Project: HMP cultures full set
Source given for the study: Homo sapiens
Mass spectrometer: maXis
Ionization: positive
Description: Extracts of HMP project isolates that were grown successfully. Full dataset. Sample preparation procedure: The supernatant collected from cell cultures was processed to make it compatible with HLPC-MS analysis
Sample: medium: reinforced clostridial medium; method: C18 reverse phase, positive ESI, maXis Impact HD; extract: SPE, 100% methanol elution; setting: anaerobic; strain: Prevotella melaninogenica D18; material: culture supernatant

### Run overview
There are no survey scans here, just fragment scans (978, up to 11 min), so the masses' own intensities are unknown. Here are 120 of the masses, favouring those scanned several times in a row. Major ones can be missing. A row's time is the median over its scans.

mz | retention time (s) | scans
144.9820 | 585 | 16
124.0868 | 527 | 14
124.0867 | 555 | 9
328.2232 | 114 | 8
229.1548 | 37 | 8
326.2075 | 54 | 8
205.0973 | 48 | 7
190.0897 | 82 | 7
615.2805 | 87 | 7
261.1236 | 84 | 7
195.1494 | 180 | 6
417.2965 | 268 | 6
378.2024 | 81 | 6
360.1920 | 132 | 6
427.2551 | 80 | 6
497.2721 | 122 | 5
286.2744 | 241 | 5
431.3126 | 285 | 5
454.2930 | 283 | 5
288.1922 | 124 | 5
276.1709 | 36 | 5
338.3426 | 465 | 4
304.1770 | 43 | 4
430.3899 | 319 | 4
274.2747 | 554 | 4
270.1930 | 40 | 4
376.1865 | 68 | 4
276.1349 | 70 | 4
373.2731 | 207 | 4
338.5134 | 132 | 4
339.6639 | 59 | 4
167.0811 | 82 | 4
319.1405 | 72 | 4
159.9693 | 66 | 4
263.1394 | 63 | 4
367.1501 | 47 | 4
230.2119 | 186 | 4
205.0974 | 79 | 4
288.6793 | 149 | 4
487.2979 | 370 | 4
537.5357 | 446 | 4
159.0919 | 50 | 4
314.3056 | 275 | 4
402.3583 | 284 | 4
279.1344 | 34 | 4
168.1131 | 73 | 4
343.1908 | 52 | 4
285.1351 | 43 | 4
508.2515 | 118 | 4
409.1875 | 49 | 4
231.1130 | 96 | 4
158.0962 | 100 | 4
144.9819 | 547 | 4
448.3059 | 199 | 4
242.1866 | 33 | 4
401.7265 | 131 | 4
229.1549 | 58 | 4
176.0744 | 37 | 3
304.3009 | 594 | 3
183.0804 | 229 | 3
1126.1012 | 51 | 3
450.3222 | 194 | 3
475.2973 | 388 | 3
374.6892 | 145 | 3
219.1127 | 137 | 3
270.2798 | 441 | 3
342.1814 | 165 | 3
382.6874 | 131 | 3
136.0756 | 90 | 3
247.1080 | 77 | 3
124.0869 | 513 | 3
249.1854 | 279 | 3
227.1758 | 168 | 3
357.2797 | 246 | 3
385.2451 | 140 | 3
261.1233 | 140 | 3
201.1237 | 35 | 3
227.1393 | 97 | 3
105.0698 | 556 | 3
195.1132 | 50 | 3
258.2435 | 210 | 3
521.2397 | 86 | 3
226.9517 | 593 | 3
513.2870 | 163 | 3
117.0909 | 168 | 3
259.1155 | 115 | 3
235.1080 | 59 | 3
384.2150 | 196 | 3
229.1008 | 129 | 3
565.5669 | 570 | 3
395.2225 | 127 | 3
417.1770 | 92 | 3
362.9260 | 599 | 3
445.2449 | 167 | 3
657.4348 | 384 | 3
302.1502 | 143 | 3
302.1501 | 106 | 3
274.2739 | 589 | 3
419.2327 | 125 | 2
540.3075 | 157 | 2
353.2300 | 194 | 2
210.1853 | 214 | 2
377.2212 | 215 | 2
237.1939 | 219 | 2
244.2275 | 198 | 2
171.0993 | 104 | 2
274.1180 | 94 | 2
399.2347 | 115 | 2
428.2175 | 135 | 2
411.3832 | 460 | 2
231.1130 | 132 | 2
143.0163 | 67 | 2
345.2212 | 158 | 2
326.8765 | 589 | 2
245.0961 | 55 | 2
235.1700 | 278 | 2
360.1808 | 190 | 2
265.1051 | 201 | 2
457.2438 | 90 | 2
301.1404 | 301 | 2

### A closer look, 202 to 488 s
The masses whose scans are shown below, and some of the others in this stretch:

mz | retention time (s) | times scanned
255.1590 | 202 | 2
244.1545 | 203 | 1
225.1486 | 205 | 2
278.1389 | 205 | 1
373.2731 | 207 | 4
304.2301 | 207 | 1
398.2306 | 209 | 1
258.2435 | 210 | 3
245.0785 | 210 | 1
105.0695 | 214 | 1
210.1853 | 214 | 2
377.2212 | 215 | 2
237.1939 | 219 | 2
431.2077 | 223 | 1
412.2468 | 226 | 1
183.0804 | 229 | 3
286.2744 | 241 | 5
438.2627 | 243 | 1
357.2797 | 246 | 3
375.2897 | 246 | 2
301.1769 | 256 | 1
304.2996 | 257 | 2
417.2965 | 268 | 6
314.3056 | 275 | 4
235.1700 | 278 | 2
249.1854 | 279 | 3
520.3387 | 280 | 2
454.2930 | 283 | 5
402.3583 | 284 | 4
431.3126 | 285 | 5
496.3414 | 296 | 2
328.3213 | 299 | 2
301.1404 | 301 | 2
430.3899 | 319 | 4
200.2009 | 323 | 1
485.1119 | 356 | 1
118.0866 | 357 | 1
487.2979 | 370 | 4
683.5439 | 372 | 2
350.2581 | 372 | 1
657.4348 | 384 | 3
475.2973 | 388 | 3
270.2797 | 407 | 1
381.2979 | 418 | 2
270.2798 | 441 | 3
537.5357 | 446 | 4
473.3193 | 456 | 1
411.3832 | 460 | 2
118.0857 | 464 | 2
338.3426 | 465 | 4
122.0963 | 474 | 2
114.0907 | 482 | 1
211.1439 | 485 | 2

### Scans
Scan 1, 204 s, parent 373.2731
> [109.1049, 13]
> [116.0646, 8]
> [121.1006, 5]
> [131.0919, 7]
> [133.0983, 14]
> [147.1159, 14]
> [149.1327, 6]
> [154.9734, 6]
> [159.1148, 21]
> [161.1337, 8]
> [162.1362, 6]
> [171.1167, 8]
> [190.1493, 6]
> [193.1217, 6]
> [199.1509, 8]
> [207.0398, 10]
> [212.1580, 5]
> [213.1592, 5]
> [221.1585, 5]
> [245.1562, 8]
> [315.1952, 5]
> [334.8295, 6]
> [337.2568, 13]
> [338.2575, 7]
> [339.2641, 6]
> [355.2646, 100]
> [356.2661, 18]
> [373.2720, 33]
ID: Ion formula C24H37O3+; adduct and structure open. Class: Steroids and steroid derivatives.
Fragment ions: 121.1006 = C9H13+; 147.1159 = C11H15+; 149.1327 = C11H17+; 161.1337 = C12H17+; 171.1167 = C13H15+; 193.1217 = C12H17O2+ (loss of C12H20O); 315.1952 = C20H27O3+ (loss of C4H10); 355.2646 = C24H35O2+ (loss of H2O); 373.2720 = C24H37O3+ precursor

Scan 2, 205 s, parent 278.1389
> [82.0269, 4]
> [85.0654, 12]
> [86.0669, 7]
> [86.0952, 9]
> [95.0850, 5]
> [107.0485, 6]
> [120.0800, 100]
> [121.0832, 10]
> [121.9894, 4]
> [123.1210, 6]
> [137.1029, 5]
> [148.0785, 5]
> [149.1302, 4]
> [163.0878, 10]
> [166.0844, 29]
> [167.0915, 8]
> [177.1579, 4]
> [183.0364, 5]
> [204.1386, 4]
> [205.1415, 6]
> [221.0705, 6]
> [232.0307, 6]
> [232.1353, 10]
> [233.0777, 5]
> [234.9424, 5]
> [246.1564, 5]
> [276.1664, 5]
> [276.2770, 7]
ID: Ion C15H20NO4+, likely [M+H]+ of C15H19NO4; structure open. Class: Carboxylic acids and derivatives.
Fragment ions: 85.0654 = C5H9O+ (loss of C10H11NO3); 95.0850 = C7H11+ (loss of C8H9NO4); 107.0485 = C7H7O+ (loss of C8H13NO3); 120.0800 = C8H10N+ (loss of C7H10O4); 204.1386 = C13H18NO+ (loss of C2H2O3)

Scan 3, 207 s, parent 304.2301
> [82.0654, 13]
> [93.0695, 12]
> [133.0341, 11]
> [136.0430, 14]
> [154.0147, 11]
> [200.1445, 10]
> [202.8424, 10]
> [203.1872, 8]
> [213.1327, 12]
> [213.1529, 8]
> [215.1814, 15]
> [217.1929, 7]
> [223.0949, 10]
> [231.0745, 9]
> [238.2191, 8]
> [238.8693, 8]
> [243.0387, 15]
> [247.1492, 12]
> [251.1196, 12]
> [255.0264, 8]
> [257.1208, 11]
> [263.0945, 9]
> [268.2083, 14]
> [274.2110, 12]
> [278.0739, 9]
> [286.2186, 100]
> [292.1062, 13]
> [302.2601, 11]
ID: Best ion formula, uncertain: C16H34NO2S+. This scan alone may not settle the call.
Fragment ions: 82.0654 = C5H8N+; 93.0695 = C7H9+; 136.0430 = C4H10NO2S+ (loss of C12H24); 215.1814 = C13H27S+ (loss of C3H7NO2); 268.2083 = C16H30NS+ (loss of 2 H2O); 286.2186 = C16H32NOS+ (loss of H2O)

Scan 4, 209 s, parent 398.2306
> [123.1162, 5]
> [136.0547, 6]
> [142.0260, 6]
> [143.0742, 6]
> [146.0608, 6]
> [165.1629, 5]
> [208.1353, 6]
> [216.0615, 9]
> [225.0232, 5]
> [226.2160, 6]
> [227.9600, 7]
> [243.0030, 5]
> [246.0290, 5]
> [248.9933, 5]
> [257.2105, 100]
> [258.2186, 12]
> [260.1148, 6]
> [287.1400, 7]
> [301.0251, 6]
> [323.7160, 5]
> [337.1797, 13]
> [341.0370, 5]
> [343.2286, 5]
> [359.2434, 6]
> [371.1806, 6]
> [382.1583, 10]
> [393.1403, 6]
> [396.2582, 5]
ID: [M+H]+ of LPE 12:0, C17H36NO7P (rule-based lipid annotation). Branching and the place of the chain on the backbone are not determined.
Fragment ions: 123.1162 = C9H15+; 142.0260 = C2H9NO4P+; 146.0608 = C9H8NO+; 165.1629 = C12H21+; 226.2160 = C14H28NO+ (loss of C3H9O6P); 257.2105 = C15H29O3+ (loss of C2H8NO4P); 287.1400 = C14H24O4P+; 337.1797 = C15H30O6P+ (loss of C2H7NO)

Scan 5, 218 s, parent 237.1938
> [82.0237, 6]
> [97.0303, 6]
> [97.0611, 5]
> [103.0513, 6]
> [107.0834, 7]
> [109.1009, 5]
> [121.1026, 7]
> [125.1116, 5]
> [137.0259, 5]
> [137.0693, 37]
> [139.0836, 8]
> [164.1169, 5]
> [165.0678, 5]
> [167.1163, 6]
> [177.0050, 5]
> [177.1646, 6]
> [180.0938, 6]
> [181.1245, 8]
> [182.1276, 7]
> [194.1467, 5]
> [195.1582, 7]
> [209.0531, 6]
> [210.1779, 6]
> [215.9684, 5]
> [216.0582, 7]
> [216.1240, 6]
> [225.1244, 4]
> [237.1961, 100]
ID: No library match. No formula scored well.

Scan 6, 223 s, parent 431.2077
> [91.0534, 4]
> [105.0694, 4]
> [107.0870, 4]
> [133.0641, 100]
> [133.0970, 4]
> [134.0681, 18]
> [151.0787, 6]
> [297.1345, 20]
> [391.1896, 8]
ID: Best ion formula, uncertain: C24H31O7+. This scan alone may not settle the call.
Fragment ions: 133.0641 = C9H9O+; 297.1345 = C15H21O6+ (loss of C9H10O)

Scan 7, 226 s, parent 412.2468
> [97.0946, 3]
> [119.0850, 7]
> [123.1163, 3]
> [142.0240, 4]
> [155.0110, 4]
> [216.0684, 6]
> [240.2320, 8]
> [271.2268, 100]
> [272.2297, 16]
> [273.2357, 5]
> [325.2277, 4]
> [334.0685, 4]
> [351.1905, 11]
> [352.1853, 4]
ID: lysophosphatidylethanolamine; LPE 13:0; C18H38NO7P; [M+H]+. The spectrum gives chain length, not branching or attachment site.
Fragment ions: 119.0850 = C9H11+; 155.0110 = C3H8O5P+; 240.2320 = C15H30NO+ (loss of C3H9O6P); 271.2268 = C16H31O3+ (loss of C2H8NO4P)

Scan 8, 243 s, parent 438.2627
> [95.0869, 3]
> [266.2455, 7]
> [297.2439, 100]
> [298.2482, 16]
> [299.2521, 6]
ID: [M+H]+ of LPE 15:1, C20H40NO7P (rule-based lipid annotation).
Fragment ions: 297.2439 = C18H33O3+ (loss of C2H8NO4P)

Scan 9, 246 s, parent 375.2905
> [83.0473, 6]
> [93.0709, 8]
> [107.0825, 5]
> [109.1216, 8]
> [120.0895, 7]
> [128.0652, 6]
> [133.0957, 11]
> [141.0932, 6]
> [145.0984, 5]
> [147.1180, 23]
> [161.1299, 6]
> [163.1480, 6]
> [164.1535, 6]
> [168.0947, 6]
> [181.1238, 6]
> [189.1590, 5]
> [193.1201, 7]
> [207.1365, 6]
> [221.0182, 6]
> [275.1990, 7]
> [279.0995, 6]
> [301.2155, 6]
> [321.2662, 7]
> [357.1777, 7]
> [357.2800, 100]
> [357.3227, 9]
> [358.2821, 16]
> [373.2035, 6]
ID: Ion formula C24H39O3+; adduct and structure open.
Fragment ions: 93.0709 = C7H9+; 147.1180 = C11H15+; 163.1480 = C12H19+; 181.1238 = C11H17O2+ (loss of C13H22O); 275.1990 = C18H27O2+ (loss of C6H12O); 301.2155 = C20H29O2+ (loss of C4H10O); 357.2800 = C24H37O2+ (loss of H2O)

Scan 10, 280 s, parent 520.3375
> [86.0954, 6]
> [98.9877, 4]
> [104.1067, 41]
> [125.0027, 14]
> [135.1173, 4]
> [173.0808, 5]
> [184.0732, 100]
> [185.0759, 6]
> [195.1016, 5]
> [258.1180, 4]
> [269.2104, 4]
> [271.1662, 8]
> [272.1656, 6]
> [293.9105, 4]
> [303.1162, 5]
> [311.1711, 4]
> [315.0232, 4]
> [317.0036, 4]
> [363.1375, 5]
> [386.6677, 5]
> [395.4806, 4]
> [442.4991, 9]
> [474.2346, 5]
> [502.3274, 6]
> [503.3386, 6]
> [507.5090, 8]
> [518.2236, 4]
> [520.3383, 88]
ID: Lipid: LPC 18:2 (C26H50NO7P, [M+H]+). The chain is known only by its carbons and double bonds.
Fragment ions: 86.0954 = C5H12N+; 104.1067 = C5H14NO+; 173.0808 = C8H13O4+; 184.0732 = C5H15NO4P+; 195.1016 = C11H15O3+; 271.1662 = C11H28O5P+; 272.1656 = C17H22NO2+; 502.3274 = C26H49NO6P+ (loss of H2O); 520.3383 = C26H51NO7P+ precursor

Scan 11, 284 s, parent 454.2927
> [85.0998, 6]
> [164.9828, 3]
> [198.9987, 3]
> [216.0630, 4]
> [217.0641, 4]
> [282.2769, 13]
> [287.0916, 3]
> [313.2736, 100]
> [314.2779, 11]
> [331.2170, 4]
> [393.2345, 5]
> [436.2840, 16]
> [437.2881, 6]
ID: Lipid: LPE 16:0 (C21H44NO7P, [M+H]+).
Fragment ions: 216.0630 = C5H15NO6P+; 313.2736 = C19H37O3+ (loss of C2H8NO4P); 436.2840 = C21H43NO6P+ (loss of H2O)

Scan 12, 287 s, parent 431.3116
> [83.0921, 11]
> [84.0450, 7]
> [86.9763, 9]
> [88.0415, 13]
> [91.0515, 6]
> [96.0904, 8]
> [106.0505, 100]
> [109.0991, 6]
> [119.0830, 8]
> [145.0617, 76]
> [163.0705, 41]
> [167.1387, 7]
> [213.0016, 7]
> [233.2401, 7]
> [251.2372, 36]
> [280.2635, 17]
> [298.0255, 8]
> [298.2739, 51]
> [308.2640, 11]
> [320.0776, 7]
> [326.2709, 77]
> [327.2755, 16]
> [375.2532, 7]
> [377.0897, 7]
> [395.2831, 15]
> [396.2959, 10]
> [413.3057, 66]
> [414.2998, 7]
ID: Ion C22H43N2O6+, likely [M+H]+ of C22H42N2O6; structure open.
Fragment ions: 84.0450 = C4H6NO+; 91.0515 = C2H7N2O2+; 106.0505 = C3H8NO3+; 145.0617 = C5H9N2O3+; 163.0705 = C5H11N2O4+; 251.2372 = C17H31O+ (loss of C5H12N2O5); 280.2635 = C18H34NO+ (loss of C4H9NO5); 298.2739 = C18H36NO2+ (loss of C4H7NO4); 326.2709 = C19H36NO3+ (loss of C3H7NO3)
Candidates for C22H42N2O6 [M+H]+, with the chance of each: 46% N-3-hydroxy-13-methyl-hexadecanoyl glycyl-serine, CC(C)CCCCCCCCCCCC(O)CC(=O)NCC(=O)NC(CO)C(=O)O; 4% CCCCCCCCCCCCCCC(O)CC(=O)NCC(=O)NC(CO)C(=O)O (in silico); 50% something else

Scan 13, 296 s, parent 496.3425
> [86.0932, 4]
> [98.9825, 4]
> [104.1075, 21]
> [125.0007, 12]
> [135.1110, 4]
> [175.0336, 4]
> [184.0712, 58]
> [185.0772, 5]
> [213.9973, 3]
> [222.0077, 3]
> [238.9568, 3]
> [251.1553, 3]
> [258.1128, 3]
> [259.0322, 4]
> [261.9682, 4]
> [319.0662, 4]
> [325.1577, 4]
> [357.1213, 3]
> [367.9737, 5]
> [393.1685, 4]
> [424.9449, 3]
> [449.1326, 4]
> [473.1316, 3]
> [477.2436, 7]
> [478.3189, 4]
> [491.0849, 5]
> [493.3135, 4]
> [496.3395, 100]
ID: Ion formula C24H51NO7P+; adduct and structure open.

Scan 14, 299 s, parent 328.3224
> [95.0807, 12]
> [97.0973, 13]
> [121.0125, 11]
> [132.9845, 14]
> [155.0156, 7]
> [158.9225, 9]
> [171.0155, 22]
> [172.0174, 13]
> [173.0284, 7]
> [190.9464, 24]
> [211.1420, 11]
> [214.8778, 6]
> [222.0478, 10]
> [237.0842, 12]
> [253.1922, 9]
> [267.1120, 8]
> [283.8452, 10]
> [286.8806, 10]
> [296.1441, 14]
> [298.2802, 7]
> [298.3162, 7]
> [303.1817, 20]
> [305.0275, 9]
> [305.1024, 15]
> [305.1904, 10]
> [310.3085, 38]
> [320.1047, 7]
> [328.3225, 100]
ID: Best ion formula, uncertain: C20H42NO2+. Some main peaks are unassigned, so the spectrum may be mixed.

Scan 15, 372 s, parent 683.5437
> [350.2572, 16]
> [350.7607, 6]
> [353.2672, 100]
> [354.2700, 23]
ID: Ion formula C38H76NaO8+; adduct and structure open.

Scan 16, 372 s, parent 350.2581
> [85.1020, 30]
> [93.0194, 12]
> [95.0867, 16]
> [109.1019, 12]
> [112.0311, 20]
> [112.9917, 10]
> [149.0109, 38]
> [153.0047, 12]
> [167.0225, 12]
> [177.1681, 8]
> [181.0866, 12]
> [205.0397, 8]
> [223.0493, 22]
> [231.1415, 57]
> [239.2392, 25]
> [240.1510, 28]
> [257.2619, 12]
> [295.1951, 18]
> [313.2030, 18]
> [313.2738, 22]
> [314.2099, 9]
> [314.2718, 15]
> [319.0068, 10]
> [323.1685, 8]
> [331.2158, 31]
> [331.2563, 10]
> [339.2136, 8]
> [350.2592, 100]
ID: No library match. No formula scored well. Low-mass fragments fit 109.1019 C8H13+, 95.0867 C7H11+, 85.1020 C6H13+.

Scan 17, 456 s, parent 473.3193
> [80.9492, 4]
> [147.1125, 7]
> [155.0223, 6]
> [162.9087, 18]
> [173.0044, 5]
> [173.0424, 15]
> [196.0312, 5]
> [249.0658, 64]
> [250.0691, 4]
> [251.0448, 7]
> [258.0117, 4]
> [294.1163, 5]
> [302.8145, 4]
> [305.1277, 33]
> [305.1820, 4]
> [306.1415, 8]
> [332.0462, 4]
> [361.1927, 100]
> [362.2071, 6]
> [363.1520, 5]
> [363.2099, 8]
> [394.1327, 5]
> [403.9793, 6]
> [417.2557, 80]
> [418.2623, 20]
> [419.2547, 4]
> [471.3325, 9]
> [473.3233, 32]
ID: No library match. No formula scored well. Neutral losses: C4H8 to 417.2557. Low-mass fragments fit 147.1125 C6H15N2O2+.

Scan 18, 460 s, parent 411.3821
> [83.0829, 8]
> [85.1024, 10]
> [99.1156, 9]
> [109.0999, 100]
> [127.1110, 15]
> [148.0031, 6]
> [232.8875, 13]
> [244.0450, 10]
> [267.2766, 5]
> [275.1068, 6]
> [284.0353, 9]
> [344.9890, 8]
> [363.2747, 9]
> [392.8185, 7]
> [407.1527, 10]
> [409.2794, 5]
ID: Best ion formula, uncertain: C26H51O3+.

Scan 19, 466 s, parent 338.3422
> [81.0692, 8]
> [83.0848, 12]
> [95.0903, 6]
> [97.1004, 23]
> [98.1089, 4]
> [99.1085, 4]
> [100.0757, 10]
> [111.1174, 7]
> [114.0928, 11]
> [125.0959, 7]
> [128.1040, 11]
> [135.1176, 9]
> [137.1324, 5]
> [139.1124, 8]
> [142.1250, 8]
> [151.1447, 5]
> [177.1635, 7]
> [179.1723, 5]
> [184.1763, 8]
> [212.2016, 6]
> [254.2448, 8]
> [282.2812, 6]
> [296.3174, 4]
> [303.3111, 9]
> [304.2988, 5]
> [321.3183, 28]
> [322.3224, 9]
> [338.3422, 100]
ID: Ion formula C22H44NO+; adduct and structure open.

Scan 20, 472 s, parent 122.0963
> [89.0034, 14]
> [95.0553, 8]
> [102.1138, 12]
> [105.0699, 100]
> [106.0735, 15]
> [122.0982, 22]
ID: Ion formula C8H12N+; adduct and structure open. This scan alone may not settle the call.
Fragment ions: 105.0699 = C8H9+ (loss of NH3)

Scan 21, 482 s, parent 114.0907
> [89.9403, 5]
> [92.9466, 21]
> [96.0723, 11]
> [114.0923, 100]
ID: Best ion formula, uncertain: C6H12NO+.

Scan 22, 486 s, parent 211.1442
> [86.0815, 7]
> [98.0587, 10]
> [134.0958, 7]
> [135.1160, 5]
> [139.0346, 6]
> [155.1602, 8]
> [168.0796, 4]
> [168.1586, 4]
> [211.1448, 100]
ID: Ion C11H19N2O2+, likely [M+H]+ of C11H18N2O2; structure open.

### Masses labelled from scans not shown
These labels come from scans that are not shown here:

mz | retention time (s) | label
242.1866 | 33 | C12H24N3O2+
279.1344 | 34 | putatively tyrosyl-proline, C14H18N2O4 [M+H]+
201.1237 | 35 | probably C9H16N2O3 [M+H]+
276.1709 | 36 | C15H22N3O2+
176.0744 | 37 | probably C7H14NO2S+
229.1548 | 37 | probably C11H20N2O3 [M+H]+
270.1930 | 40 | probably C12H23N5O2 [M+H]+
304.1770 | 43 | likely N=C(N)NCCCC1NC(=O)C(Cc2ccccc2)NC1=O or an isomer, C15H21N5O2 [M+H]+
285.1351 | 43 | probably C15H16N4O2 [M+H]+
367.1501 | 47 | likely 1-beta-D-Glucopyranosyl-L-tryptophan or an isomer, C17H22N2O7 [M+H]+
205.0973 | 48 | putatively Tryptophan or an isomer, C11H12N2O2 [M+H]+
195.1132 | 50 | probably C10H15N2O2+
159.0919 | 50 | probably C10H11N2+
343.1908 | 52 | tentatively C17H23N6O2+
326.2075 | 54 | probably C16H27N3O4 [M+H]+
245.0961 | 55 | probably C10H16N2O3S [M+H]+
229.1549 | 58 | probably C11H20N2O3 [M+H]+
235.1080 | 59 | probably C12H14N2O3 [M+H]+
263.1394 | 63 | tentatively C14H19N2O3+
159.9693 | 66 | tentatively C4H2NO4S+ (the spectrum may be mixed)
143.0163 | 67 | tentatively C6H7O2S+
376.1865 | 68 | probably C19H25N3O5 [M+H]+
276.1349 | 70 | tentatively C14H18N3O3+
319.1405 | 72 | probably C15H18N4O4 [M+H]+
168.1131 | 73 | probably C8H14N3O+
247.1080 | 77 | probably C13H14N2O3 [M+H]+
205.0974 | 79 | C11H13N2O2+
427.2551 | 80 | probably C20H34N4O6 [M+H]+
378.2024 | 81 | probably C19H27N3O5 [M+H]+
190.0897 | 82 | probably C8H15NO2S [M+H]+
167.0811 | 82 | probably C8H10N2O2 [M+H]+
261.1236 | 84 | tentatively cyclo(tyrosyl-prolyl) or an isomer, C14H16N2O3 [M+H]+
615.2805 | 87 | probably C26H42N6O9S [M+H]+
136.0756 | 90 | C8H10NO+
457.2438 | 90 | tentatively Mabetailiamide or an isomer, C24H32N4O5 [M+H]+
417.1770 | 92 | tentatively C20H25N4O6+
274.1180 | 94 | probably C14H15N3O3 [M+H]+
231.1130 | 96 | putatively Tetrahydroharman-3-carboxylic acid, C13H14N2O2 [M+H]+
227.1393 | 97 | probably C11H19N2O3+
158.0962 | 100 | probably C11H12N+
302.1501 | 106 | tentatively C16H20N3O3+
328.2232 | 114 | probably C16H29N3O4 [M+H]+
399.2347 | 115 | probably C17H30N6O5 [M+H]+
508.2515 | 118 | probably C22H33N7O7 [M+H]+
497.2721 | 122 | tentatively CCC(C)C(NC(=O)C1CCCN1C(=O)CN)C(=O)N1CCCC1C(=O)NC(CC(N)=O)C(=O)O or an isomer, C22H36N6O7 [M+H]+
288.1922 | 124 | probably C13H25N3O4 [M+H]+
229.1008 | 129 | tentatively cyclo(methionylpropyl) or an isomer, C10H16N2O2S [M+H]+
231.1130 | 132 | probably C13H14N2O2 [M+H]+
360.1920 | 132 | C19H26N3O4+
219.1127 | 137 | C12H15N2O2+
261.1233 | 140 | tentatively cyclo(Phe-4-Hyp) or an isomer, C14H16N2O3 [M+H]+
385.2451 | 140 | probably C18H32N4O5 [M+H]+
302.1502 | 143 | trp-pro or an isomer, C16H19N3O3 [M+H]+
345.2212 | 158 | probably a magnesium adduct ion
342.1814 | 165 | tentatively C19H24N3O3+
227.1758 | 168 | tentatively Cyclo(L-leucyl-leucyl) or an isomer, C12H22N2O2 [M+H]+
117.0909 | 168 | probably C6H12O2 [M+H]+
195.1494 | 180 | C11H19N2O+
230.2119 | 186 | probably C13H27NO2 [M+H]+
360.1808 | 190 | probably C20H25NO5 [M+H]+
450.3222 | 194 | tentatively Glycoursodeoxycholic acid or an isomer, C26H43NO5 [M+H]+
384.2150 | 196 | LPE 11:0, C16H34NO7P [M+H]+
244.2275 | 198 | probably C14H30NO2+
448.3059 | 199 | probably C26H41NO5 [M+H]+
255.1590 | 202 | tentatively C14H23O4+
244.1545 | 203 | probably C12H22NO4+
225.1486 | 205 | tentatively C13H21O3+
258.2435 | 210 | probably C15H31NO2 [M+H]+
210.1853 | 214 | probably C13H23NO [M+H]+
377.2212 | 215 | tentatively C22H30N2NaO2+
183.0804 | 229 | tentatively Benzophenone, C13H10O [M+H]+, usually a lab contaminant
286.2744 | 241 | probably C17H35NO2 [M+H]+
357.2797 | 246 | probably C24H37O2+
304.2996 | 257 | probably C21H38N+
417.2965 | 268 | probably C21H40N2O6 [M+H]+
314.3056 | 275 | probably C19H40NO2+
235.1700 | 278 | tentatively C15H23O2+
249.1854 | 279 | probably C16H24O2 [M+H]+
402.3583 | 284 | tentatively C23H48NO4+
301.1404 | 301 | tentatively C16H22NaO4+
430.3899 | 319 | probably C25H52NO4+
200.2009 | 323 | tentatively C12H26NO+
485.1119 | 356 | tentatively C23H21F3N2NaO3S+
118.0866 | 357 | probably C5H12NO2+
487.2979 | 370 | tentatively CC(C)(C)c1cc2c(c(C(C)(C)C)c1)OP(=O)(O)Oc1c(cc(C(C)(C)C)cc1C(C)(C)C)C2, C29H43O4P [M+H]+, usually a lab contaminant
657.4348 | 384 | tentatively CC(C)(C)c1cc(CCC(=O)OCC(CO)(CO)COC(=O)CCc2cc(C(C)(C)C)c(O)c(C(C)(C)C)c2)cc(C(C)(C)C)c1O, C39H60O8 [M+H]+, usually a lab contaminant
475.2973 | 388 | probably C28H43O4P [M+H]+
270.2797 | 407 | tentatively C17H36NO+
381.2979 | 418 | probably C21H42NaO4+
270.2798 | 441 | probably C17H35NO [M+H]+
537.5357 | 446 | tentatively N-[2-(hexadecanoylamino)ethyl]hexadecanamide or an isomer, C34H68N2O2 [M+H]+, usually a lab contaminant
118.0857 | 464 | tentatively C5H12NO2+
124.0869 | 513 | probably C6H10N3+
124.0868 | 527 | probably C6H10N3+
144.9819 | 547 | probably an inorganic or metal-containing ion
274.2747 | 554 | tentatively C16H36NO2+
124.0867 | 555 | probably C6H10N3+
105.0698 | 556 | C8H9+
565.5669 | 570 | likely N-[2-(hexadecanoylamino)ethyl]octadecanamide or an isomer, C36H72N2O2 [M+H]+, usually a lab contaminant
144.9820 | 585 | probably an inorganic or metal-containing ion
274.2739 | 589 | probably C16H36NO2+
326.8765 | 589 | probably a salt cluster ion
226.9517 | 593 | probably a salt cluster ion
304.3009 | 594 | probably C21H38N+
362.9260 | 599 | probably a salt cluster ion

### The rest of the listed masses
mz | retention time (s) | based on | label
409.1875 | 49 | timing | probably [2M+H]+ of the molecule that gives 205.0973 (putatively Tryptophan or an isomer)
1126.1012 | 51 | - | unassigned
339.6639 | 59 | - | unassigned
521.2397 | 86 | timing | probably [2M+H]+ of the molecule that gives 261.1236 (tentatively cyclo(tyrosyl-prolyl) or an isomer)
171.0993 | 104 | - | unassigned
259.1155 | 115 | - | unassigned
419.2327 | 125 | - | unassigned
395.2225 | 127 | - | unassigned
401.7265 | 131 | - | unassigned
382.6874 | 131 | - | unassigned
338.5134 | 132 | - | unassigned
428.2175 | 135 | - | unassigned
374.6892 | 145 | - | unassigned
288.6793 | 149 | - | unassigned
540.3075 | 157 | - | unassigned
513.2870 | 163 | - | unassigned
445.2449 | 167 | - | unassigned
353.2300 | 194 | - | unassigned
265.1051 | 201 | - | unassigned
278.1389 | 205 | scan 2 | probably C15H19NO4 [M+H]+
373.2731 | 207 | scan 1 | C24H37O3+
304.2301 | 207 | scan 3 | tentatively C16H34NO2S+
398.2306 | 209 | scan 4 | LPE 12:0, C17H36NO7P [M+H]+
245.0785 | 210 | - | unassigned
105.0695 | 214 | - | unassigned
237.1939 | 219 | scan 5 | unassigned
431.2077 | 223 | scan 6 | tentatively C24H31O7+
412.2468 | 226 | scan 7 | LPE 13:0, C18H38NO7P [M+H]+
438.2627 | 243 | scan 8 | LPE 15:1, C20H40NO7P [M+H]+
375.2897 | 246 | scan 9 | C24H39O3+
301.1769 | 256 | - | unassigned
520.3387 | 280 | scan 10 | LPC 18:2, C26H50NO7P [M+H]+
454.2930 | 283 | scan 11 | LPE 16:0, C21H44NO7P [M+H]+
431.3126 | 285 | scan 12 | probably C22H42N2O6 [M+H]+
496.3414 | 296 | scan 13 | probably C24H51NO7P+
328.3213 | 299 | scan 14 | tentatively C20H42NO2+ (the spectrum may be mixed)
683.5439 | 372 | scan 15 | C38H76NaO8+
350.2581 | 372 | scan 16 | unassigned
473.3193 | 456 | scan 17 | unassigned
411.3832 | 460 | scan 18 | tentatively C26H51O3+
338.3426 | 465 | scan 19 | probably C22H44NO+
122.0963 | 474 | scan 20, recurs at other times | probably C8H12N+ (perhaps background, or a peak's tail)
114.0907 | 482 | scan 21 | tentatively C6H12NO+
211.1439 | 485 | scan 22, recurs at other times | probably C11H18N2O2 [M+H]+ (perhaps background, or a peak's tail)

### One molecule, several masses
- At 48 s, 2 masses probably come from one molecule, putatively Tryptophan or an isomer (C11H12N2O2): 205.0973 [M+H]+ and 409.1875 [2M+H]+.
- At 84 s, 2 masses probably come from one molecule, tentatively cyclo(tyrosyl-prolyl) or an isomer (C14H16N2O3): 261.1236 [M+H]+ and 521.2397 [2M+H]+.